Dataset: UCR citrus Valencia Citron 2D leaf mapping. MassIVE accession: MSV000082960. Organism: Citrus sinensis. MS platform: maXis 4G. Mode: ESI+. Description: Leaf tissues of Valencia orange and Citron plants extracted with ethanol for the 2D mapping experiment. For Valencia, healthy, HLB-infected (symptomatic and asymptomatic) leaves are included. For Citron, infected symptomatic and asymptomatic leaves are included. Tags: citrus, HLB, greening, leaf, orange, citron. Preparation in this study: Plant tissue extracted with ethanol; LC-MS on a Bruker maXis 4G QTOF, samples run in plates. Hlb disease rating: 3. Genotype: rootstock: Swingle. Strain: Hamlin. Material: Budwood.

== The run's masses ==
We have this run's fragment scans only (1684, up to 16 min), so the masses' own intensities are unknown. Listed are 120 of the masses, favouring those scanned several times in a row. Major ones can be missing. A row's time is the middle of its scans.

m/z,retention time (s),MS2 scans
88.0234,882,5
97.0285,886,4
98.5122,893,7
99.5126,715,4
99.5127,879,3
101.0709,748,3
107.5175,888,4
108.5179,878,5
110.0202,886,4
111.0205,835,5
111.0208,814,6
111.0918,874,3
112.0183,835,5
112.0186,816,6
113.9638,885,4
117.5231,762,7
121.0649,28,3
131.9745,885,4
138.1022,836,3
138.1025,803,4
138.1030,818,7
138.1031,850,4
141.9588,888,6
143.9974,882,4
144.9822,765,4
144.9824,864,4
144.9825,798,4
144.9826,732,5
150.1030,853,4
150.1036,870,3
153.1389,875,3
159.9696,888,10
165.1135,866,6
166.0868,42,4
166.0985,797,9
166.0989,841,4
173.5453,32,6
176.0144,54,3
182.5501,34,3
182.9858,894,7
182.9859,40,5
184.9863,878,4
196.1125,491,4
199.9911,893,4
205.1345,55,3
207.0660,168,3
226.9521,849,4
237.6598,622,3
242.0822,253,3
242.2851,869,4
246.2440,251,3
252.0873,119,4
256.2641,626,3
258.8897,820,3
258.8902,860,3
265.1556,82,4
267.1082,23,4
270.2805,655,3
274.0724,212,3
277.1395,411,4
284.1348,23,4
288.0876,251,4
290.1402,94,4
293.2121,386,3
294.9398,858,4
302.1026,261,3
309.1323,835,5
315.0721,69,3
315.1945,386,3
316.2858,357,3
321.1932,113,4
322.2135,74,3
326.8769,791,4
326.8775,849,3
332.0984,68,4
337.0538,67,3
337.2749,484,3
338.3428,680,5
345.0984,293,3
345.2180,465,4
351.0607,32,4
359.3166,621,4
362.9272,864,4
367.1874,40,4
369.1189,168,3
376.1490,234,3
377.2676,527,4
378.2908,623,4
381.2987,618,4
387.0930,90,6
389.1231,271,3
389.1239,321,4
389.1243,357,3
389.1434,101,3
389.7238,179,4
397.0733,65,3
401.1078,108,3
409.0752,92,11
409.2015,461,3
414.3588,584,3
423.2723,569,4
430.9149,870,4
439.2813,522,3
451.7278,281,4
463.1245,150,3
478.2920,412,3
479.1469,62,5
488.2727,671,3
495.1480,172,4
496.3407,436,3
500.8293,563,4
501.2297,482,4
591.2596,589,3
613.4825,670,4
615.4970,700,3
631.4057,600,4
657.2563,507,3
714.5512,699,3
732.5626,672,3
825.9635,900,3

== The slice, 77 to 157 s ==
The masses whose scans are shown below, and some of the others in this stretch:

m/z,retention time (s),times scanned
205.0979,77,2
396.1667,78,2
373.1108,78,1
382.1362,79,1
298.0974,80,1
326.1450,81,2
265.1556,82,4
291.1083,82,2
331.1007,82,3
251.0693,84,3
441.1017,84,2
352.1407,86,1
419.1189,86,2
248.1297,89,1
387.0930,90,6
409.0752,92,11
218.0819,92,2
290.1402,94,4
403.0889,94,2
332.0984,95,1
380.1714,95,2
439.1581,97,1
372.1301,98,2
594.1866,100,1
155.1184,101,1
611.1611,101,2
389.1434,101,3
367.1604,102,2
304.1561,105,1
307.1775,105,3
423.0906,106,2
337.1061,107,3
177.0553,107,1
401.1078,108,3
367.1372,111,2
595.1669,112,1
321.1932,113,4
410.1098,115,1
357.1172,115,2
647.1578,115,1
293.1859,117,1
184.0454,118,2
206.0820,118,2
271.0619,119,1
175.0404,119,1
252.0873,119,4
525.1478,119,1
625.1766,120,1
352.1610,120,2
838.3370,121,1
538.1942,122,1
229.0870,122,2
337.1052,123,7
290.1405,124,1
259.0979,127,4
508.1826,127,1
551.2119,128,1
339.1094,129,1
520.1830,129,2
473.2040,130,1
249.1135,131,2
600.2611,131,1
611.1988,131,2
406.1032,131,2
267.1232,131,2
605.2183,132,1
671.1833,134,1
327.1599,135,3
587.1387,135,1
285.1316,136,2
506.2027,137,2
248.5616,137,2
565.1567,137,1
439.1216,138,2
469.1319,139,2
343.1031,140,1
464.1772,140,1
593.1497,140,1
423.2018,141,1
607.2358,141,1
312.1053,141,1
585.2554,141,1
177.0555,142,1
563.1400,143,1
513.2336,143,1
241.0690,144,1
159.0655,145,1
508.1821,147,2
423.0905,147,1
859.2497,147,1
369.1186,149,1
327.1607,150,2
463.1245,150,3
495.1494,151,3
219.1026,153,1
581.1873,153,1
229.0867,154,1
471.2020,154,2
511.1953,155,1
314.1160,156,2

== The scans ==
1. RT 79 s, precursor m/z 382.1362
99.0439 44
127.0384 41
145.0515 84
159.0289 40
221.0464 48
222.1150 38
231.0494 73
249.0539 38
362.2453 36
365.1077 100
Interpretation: Mass differences fit NH3 to 365.1077. Ranked ion formulas (unconfirmed): C18H21N3NaO5+, score 0.13.

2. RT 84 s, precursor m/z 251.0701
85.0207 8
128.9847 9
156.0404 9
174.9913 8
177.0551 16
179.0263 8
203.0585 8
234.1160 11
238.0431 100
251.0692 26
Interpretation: Ion formula probably C14H12NaO3+. This ion alone may not settle the call. Much of the strong signal is not assigned to this ion.

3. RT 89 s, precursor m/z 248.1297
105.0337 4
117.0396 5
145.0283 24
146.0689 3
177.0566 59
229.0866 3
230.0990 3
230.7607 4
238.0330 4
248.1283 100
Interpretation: Ion formula probably C14H18NO3+. This scan alone may not settle the call.

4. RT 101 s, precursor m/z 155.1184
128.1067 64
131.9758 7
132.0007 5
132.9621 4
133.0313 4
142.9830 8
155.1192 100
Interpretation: Ion formula probably C8H15N2O+.
Candidates for C8H14N2O [M+H]+, with the chance of each: 2-methyl-2-morpholin-4-ylpropanenitrile, CC(C)(C#N)N1CCOCC1 11%; other 89%
Peak assignments: m/z 128.1067 C7H14NO+ (loss of HCN); m/z 155.1192 C8H15N2O+ (precursor)

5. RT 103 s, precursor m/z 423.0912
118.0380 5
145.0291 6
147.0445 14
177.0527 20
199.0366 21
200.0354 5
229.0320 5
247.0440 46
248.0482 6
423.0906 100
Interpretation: Ion C17H20NaO11+, likely [M+Na]+ of C17H20O11; structure open.
Candidates for C17H20O11 [M+Na]+, with the chance of each: COc1cc(C=CC(=O)OC(C(=O)O)C(O)C(OC)C(O)C(=O)O)ccc1O 20%; other 80%
Peak assignments: m/z 145.0291 C9H5O2+; m/z 147.0445 C9H7O2+; m/z 177.0527 C8H10NaO3+; m/z 199.0366 C10H8NaO3+; m/z 423.0906 C17H20NaO11+ (precursor)

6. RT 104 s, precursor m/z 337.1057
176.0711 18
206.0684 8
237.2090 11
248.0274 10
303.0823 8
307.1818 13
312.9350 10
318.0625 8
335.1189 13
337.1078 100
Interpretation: Ion formula probably C18H18NaO5+. This scan alone may not settle the call.

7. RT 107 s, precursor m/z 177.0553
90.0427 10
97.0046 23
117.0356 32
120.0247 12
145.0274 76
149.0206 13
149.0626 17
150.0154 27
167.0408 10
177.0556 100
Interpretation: Ion formula probably C10H9O3+. Possibly formed in the source.

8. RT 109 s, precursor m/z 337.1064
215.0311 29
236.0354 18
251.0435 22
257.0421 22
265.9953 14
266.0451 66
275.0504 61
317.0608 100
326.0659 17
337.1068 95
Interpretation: Ion formula probably C18H18NaO5+. This scan alone may not settle the call. Much of the strong signal is not assigned to this ion.

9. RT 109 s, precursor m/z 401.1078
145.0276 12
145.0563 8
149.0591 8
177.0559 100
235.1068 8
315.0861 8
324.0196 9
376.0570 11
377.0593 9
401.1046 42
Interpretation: Appears at about the same time as scan 5, and together they fit one molecule, C17H20O11, as [M+Na]+ there and [M+H]+ here. That would make the ion C17H21O11+.
Peak assignments: m/z 145.0276 C9H5O2+; m/z 149.0591 C9H9O2+; m/z 177.0559 C10H9O3+; m/z 401.1046 C17H21O11+ (precursor)

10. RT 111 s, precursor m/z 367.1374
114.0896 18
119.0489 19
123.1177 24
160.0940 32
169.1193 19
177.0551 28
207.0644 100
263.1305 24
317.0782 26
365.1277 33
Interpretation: Fragments with one fitting formula: 123.1177 C9H15+.

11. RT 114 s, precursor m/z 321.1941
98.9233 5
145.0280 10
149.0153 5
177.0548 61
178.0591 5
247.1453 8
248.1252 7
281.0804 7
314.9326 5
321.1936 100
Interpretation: Ion C16H25N4O3+, likely [M+H]+ of C16H24N4O3; structure open. This scan alone may not settle the call.
Candidates for C16H24N4O3 [M+H]+, with the chance of each: COc1cc(C=CC(=O)NCCCCCNC(=N)N)ccc1O (in silico) 16%; other 84%
Peak assignments: m/z 145.0280 C9H5O2+; m/z 177.0548 C10H9O3+; m/z 247.1453 C14H19N2O2+ (loss of C2H6N2O); m/z 321.1936 C16H25N4O3+ (precursor)

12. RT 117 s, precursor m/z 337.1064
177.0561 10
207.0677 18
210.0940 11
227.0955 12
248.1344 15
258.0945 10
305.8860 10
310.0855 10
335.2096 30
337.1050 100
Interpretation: Ion formula probably C18H18NaO5+. This scan alone may not settle the call.

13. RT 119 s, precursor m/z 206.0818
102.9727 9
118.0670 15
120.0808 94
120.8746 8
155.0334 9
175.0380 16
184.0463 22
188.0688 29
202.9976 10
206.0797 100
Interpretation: Ion formula probably C11H12NO3+. Possibly formed in the source.
Peak assignments: m/z 120.0808 C8H10N+ (loss of C3H2O3); m/z 175.0380 C10H7O3+ (loss of CH5N); m/z 188.0688 C11H10NO2+ (loss of H2O); m/z 206.0797 C11H12NO3+ (precursor)

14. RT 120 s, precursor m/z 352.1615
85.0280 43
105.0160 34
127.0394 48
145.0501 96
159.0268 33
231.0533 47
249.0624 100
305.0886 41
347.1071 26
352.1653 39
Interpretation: Ion C14H26NO9+, likely [M+NH4]+ of C14H22O9; structure open.

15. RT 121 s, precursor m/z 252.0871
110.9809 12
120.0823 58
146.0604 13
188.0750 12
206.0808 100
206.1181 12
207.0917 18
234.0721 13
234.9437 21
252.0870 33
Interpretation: Ion C12H14NO5+, likely [M+H]+ of C12H13NO5; structure open.

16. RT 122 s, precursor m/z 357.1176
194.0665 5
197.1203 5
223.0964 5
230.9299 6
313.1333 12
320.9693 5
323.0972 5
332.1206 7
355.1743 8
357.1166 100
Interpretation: Ion formula probably C14H22NaO9+. This scan alone may not settle the call.

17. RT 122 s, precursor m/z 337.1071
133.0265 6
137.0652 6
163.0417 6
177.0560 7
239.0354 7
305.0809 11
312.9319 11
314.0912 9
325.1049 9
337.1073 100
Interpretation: Ion formula probably C20H17O5+.

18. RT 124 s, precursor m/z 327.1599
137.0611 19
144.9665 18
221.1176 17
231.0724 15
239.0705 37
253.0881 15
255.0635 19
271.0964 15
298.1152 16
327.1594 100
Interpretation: Ion formula probably C20H23O4+.

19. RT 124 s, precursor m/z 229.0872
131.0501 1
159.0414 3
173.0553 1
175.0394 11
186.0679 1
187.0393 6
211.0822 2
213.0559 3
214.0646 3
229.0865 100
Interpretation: Ion C14H13O3+, likely [M+H]+ of C14H12O3; structure open. Class: Coumarins and derivatives. This scan alone may not settle the call.
Candidates for C14H12O3 [M+H]+, with the chance of each: Seselin, CC1(C)C=Cc2c(ccc3ccc(=O)oc23)O1 8%; angenomalin, C=C(C)C1Cc2c(ccc3ccc(=O)oc23)O1 7%; other 85%
Peak assignments: m/z 131.0501 C9H7O+ (loss of C5H6O2); m/z 175.0394 C10H7O3+ (loss of C4H6); m/z 187.0393 C11H7O3+ (loss of C3H6); m/z 213.0559 C13H9O3+ (loss of CH4); m/z 229.0865 C14H13O3+ (precursor)

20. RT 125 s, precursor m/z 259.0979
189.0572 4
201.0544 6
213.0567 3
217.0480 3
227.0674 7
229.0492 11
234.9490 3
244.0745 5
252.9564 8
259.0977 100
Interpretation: Ion formula probably C15H15O4+.

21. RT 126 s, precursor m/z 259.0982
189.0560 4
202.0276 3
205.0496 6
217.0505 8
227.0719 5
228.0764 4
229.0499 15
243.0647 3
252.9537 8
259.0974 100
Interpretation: Ion formula probably C15H15O4+.
Peak assignments: m/z 189.0560 C11H9O3+ (loss of C4H6O); m/z 205.0496 C11H9O4+ (loss of C4H6); m/z 217.0505 C12H9O4+ (loss of C3H6); m/z 227.0719 C14H11O3+ (loss of CH4O); m/z 229.0499 C13H9O4+ (loss of C2H6); m/z 243.0647 C14H11O4+ (loss of CH4); m/z 259.0974 C15H15O4+ (precursor)

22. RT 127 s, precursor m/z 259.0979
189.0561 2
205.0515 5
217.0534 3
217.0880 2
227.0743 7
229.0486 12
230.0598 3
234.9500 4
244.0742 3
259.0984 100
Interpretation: Ion formula probably C15H15O4+. Possibly formed in the source.

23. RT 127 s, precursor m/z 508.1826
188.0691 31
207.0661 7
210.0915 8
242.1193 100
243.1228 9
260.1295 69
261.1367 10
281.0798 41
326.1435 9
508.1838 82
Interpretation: Ion C24H30NO11+, likely [M+H]+ of C24H29NO11; structure open.
Peak assignments: m/z 188.0691 C11H10NO2+; m/z 207.0661 C11H11O4+; m/z 210.0915 C14H12NO+; m/z 242.1193 C15H16NO2+; m/z 260.1295 C15H18NO3+; m/z 281.0798 C17H13O4+; m/z 326.1435 C12H24NO9+; m/z 508.1838 C24H30NO11+ (precursor)

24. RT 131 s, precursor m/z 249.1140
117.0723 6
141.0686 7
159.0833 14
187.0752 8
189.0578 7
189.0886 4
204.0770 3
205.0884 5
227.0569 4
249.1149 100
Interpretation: Mass differences fit C5H8O4 to 117.0723.

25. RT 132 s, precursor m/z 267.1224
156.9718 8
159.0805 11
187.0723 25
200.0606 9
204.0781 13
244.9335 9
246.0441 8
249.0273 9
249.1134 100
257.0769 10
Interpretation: Ion C14H19O5+, likely [M+H]+ of C14H18O5; structure open. This scan alone may not settle the call.
Peak assignments: m/z 159.0805 C11H11O+; m/z 249.1134 C14H17O4+ (loss of H2O)

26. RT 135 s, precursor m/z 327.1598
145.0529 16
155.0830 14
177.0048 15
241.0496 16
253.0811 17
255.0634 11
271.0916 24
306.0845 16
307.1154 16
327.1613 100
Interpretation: Ion formula C20H23O4+; adduct and structure open. This scan alone may not settle the call.

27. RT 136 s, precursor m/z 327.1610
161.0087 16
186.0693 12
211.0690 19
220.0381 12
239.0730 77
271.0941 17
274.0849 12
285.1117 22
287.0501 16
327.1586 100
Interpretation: Ion formula C20H23O4+; adduct and structure open. This scan alone may not settle the call. Much of the strong signal is not assigned to this ion.

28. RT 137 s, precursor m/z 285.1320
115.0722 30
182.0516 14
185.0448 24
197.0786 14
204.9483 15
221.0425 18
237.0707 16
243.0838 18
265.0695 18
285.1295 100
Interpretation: Mass differences fit C3H6 to 243.0838.

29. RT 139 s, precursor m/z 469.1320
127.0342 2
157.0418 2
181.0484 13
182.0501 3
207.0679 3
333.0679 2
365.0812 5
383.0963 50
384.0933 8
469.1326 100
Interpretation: Ion formula probably C19H26NaO12+. This scan alone may not settle the call.
Candidates for C19H26O12 [M+Na]+, with the chance of each: COc1cc(C(=O)OCC2OC(OC(C)(C)C(=O)O)C(O)C(O)C2O)cc(OC)c1O 11%; other 89%
Peak assignments: m/z 365.0812 C15H18NaO9+; m/z 469.1326 C19H26NaO12+ (precursor)

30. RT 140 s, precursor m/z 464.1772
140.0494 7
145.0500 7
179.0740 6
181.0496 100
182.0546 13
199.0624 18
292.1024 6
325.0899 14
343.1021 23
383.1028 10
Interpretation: Tentatively COc1cc(C(=O)OCC2OC(OC(C)(C)C(=O)O)C(O)C(O)C2O)cc(OC)c1O or a related isomer (C19H26O12, [M+NH4]+).
Candidates for C19H26O12 [M+NH4]+, with the chance of each: COc1cc(C(=O)OCC2OC(OC(C)(C)C(=O)O)C(O)C(O)C2O)cc(OC)c1O 34%; other 66%
Peak assignments: m/z 145.0500 C6H9O4+; m/z 181.0496 C9H9O4+; m/z 292.1024 C11H18NO8+; m/z 343.1021 C15H19O9+

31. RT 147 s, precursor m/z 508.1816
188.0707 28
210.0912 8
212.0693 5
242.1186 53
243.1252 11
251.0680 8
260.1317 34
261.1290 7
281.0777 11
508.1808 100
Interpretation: Ion C24H30NO11+, likely [M+H]+ of C24H29NO11; structure open.
Peak assignments: m/z 188.0707 C11H10NO2+; m/z 210.0912 C14H12NO+; m/z 212.0693 C13H10NO2+; m/z 242.1186 C15H16NO2+; m/z 251.0680 C16H11O3+; m/z 261.1290 C19H17O+; m/z 508.1808 C24H30NO11+ (precursor)

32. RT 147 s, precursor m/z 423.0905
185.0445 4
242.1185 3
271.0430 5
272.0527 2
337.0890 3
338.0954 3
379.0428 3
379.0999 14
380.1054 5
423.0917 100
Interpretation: Ion formula probably C17H20NaO11+.
Peak assignments: m/z 185.0445 C8H9O5+; m/z 337.0890 C14H18NaO8+ (loss of C3H2O3); m/z 379.0999 C16H20NaO9+ (loss of CO2); m/z 423.0917 C17H20NaO11+ (precursor)

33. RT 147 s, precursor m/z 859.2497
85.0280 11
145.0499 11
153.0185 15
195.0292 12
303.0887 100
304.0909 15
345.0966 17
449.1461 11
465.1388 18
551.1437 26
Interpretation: Ion C37H47O23+, likely [M+H]+ of C37H46O23; structure open. Class: Flavonoids.
Peak assignments: m/z 85.0280 C4H5O2+; m/z 145.0499 C6H9O4+; m/z 153.0185 C7H5O4+; m/z 195.0292 C9H7O5+; m/z 303.0887 C16H15O6+; m/z 345.0966 C18H17O7+; m/z 465.1388 C22H25O11+

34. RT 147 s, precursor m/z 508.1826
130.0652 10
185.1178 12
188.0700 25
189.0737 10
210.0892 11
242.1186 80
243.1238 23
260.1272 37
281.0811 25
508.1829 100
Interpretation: Ion C24H30NO11+, likely [M+H]+ of C24H29NO11; structure open. This scan alone may not settle the call.
Peak assignments: m/z 130.0652 C9H8N+; m/z 185.1178 C10H17O3+; m/z 188.0700 C11H10NO2+; m/z 242.1186 C15H16NO2+; m/z 260.1272 C15H18NO3+; m/z 281.0811 C17H13O4+; m/z 508.1829 C24H30NO11+ (precursor)

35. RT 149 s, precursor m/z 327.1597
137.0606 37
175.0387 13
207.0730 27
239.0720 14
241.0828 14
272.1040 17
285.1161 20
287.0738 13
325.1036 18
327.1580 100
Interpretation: Ion formula probably C20H23O4+.

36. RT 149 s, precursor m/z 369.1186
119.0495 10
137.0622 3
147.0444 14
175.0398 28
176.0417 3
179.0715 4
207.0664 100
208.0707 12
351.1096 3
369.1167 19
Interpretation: Tentatively COc1cc(C=CC(=O)OC2C(CO)OC(O)C(O)C2O)cc(OC)c1O or a related isomer (C17H22O10, [M+H-H2O]+).
Peak assignments: m/z 119.0495 C8H7O+; m/z 147.0444 C9H7O2+; m/z 175.0398 C10H7O3+; m/z 207.0664 C11H11O4+; m/z 369.1167 C17H21O9+ (precursor)

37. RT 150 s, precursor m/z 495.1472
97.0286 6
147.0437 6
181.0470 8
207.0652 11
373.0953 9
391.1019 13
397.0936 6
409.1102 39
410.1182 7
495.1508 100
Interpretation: Ion formula probably C21H28NaO12+.
Candidates for C21H28O12 [M+Na]+, with the chance of each: COc1cc(C=CC(=O)OCC2OC(OC(C)(C)C(=O)O)C(O)C(O)C2O)cc(OC)c1O 19%; other 81%
Peak assignments: m/z 97.0286 C5H5O2+; m/z 147.0437 C9H7O2+; m/z 181.0470 C7H10NaO4+; m/z 207.0652 C11H11O4+; m/z 495.1508 C21H28NaO12+ (precursor)

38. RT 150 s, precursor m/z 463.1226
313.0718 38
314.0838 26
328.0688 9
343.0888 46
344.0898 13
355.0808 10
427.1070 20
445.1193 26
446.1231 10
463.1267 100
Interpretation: Ion formula C22H23O11+; adduct and structure open.

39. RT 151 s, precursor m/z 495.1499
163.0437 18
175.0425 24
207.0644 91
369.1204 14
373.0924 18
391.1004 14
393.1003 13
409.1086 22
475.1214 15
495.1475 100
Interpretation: Ion formula probably C23H27O12+.
Peak assignments: m/z 207.0644 C11H11O4+; m/z 369.1204 C17H21O9+; m/z 373.0924 C19H17O8+; m/z 391.1004 C19H19O9+; m/z 393.1003 C15H21O12+; m/z 495.1475 C23H27O12+ (precursor)

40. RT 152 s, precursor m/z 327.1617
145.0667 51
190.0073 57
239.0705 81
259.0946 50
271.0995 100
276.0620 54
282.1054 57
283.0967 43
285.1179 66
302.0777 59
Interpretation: Ion formula probably C20H23O4+. This scan alone may not settle the call. Much of the strong signal is not assigned to this ion.

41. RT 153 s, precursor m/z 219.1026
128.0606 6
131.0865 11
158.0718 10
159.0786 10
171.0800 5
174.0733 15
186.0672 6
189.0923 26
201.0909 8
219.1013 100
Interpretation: Ion formula probably C13H15O3+.
Peak assignments: m/z 131.0865 C10H11+ (loss of C3H4O3); m/z 171.0800 C12H11O+ (loss of CH4O2); m/z 189.0923 C12H13O2+ (loss of CH2O); m/z 201.0909 C13H13O2+ (loss of H2O); m/z 219.1013 C13H15O3+ (precursor)

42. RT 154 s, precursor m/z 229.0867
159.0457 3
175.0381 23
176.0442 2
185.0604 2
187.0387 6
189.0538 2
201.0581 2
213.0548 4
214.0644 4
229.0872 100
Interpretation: Ion C14H13O3+, likely [M+H]+ of C14H12O3; structure open.
Candidates for C14H12O3 [M+H]+, with the chance of each: Seselin, CC1(C)C=Cc2c(ccc3ccc(=O)oc23)O1 9%; angenomalin, C=C(C)C1Cc2c(ccc3ccc(=O)oc23)O1 7%; other 84%
Peak assignments: m/z 175.0381 C10H7O3+ (loss of C4H6); m/z 185.0604 C12H9O2+ (loss of C2H4O); m/z 187.0387 C11H7O3+ (loss of C3H6); m/z 189.0538 C11H9O3+ (loss of C3H4); m/z 213.0548 C13H9O3+ (loss of CH4); m/z 229.0872 C14H13O3+ (precursor)

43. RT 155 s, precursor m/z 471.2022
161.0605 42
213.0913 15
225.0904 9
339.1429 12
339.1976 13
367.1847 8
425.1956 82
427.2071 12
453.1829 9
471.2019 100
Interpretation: [M+H]+ of C26H30O8; best candidate, uncertain: Limonin, CC1(C)OC2CC(=O)OCC23C1CC(=O)C1(C)C3CCC2(C)C(c3ccoc3)OC(=O)C3OC321.
Candidates for C26H30O8 [M+H]+, with the chance of each: Limonin, CC1(C)OC2CC(=O)OCC23C1CC(=O)C1(C)C3CCC2(C)C(c3ccoc3)OC(=O)C3OC321 57%; CC1(C)OC2CC(=O)OCC23C1CC(=O)C1(C)C3CCC2(C)C(c3ccco3)OC(=O)C3OC321 11%; CC1(C)OC2CCC(=O)OC23C1CC(=O)C1(C)C3CCC2(C)C(c3ccoc3)OC(=O)C3OC321 8%; CC1(O)CC2CC(=O)OCC23C1CC(=O)C1(C)C3CCC2(C)C(c3ccoc3)OC(=O)C3OC321 7%; CC1(C)OC2CC(=O)OCC23C1C(=O)CC1(C)C3CCC2(C)C(c3ccoc3)OC(=O)C3OC321 5%; other 12%
Peak assignments: m/z 161.0605 C10H9O2+; m/z 213.0913 C14H13O2+; m/z 225.0904 C15H13O2+; m/z 339.1429 C17H23O7+; m/z 339.1976 C22H27O3+; m/z 425.1956 C25H29O6+ (loss of CH2O2); m/z 427.2071 C25H31O6+ (loss of CO2); m/z 471.2019 C26H31O8+ (precursor)

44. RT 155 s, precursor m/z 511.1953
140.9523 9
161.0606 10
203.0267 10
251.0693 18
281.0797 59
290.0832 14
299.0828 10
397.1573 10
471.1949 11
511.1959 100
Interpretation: Ion formula probably C26H32NaO9+. This scan alone may not settle the call.
Peak assignments: m/z 161.0606 C10H9O2+; m/z 511.1959 C26H32NaO9+ (precursor)

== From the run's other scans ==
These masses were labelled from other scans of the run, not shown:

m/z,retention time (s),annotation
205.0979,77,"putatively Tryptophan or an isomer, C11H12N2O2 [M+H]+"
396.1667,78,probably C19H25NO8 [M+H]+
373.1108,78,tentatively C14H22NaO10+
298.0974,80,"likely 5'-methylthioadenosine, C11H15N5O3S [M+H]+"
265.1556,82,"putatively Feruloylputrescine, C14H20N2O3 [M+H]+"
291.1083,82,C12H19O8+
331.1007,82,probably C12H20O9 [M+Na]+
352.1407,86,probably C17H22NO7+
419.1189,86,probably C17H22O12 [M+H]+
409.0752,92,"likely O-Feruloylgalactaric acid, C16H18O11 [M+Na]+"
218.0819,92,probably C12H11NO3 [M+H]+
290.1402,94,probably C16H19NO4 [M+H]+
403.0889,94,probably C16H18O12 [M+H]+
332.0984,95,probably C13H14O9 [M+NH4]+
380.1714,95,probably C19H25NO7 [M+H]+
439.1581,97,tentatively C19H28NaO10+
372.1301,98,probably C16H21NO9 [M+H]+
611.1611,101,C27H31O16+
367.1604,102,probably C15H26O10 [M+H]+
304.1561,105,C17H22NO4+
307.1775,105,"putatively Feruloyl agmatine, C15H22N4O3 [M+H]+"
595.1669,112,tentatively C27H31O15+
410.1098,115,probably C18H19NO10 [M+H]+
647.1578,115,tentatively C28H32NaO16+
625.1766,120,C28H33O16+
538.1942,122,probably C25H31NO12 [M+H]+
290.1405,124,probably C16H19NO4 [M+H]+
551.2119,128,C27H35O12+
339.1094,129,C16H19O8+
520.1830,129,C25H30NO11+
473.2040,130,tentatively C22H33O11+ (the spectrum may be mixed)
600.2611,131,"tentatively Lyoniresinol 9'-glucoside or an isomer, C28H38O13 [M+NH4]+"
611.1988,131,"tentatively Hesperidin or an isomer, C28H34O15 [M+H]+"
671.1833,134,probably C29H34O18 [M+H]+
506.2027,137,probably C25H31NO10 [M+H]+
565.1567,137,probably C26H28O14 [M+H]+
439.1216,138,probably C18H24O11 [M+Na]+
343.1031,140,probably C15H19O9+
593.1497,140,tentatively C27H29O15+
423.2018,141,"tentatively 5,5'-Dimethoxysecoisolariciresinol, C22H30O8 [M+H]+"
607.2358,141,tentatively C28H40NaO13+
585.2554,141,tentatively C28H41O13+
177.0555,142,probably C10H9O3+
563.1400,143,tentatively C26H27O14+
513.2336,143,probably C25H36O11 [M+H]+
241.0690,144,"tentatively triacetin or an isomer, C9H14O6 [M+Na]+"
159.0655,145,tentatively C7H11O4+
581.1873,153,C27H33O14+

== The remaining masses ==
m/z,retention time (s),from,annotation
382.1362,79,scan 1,unlabelled
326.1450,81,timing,probably [M+NH4]+ of the molecule that gives 331.1007 (C12H20O9)
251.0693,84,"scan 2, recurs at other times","tentatively C14H12NaO3+ (the spectrum may be mixed) (perhaps background, or a peak's tail)"
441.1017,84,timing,probably [M+Na]+ of the molecule that gives 419.1189 (C17H22O12)
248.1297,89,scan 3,tentatively C14H18NO3+
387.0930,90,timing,probably [M+H]+ of the molecule that gives 409.0752 (likely O-Feruloylgalactaric acid)
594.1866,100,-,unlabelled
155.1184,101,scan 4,tentatively C8H15N2O+
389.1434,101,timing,probably [M+Na]+ of the molecule that gives 367.1604 (C15H26O10)
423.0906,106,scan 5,probably C17H20O11 [M+Na]+
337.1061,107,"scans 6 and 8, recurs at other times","tentatively C18H18NaO5+ (perhaps background, or a peak's tail)"
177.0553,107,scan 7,tentatively C10H9O3+
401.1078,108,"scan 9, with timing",probably [M+H]+ of the molecule that gives 423.0906 (C17H20O11)
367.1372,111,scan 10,unlabelled
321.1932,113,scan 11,probably C16H24N4O3 [M+H]+
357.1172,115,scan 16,tentatively C14H22NaO9+
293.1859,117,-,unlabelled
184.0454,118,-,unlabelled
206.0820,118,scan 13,tentatively C11H12NO3+
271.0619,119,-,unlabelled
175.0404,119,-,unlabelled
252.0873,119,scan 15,probably C12H13NO5 [M+H]+
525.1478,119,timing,probably [2M+Na]+ of the molecule that gives 252.0873 (C12H13NO5)
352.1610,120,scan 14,probably C14H22O9 [M+NH4]+
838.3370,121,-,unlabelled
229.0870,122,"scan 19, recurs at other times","probably C14H12O3 [M+H]+ (perhaps background, or a peak's tail)"
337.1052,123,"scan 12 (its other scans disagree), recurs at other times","tentatively C18H18NaO5+ (perhaps background, or a peak's tail)"
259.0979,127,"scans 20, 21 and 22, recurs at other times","tentatively C15H15O4+ (perhaps background, or a peak's tail)"
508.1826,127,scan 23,probably C24H29NO11 [M+H]+
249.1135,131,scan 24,unlabelled
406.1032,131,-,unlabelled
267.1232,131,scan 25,probably C14H18O5 [M+H]+
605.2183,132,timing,probably [M+Na]+ of the molecule that gives 600.2611 (tentatively Lyoniresinol 9'-glucoside or an isomer)
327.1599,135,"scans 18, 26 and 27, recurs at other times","tentatively C20H23O4+ (perhaps background, or a peak's tail)"
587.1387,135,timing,probably [M+Na]+ of the molecule that gives 565.1567 (C26H28O14)
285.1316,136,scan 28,unlabelled
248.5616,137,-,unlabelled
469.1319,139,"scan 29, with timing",probably [M+Na]+ of the molecule that gives 464.1772 (C19H26O12)
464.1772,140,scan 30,"tentatively COc1cc(C(=O)OCC2OC(OC(C)(C)C(=O)O)C(O)C(O)C2O)cc(OC)c1O or an isomer, C19H26O12 [M+NH4]+"
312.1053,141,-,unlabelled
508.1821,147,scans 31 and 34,probably C24H29NO11 [M+H]+
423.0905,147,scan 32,tentatively C17H20NaO11+
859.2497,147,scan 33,probably C37H46O23 [M+H]+
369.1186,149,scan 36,"tentatively COc1cc(C=CC(=O)OC2C(CO)OC(O)C(O)C2O)cc(OC)c1O or an isomer, C17H22O10 [M+H-H2O]+"
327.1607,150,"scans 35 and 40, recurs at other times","tentatively C20H23O4+ (perhaps background, or a peak's tail)"
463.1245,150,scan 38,probably C22H23O11+
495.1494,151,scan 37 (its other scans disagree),tentatively C21H28NaO12+
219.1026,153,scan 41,tentatively C13H15O3+
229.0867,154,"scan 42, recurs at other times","probably C14H12O3 [M+H]+ (perhaps background, or a peak's tail)"
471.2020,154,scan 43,"tentatively Limonin, C26H30O8 [M+H]+"
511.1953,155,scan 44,tentatively C26H32NaO9+
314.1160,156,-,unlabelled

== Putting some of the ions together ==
- At 82 s, 2 masses probably come from one molecule, C12H20O9: 331.1007 [M+Na]+ and 326.1450 [M+NH4]+.
- At 86 s, 2 masses probably come from one molecule, C17H22O12: 419.1189 [M+H]+ and 441.1017 [M+Na]+.
- At 92 s, 2 masses probably come from one molecule, likely O-Feruloylgalactaric acid (C16H18O11): 409.0752 [M+Na]+ and 387.0930 [M+H]+.
- At 102 s, 2 masses probably come from one molecule, C15H26O10: 367.1604 [M+H]+ and 389.1434 [M+Na]+.
- At 106 s, 2 masses probably come from one molecule, C17H20O11: 423.0906 [M+Na]+ and 401.1078 [M+H]+.
- At 119 s, 2 masses probably come from one molecule, C12H13NO5: 252.0873 [M+H]+ and 525.1478 [2M+Na]+.
- At 131 s, 2 masses probably come from one molecule, tentatively Lyoniresinol 9'-glucoside or an isomer (C28H38O13): 600.2611 [M+NH4]+ and 605.2183 [M+Na]+.
- At 137 s, 2 masses probably come from one molecule, C26H28O14: 565.1567 [M+H]+ and 587.1387 [M+Na]+.
- At 140 s, 2 masses probably come from one molecule, tentatively COc1cc(C(=O)OCC2OC(OC(C)(C)C(=O)O)C(O)C(O)C2O)cc(OC)c1O or an isomer (C19H26O12): 464.1772 [M+NH4]+ and 469.1319 [M+Na]+.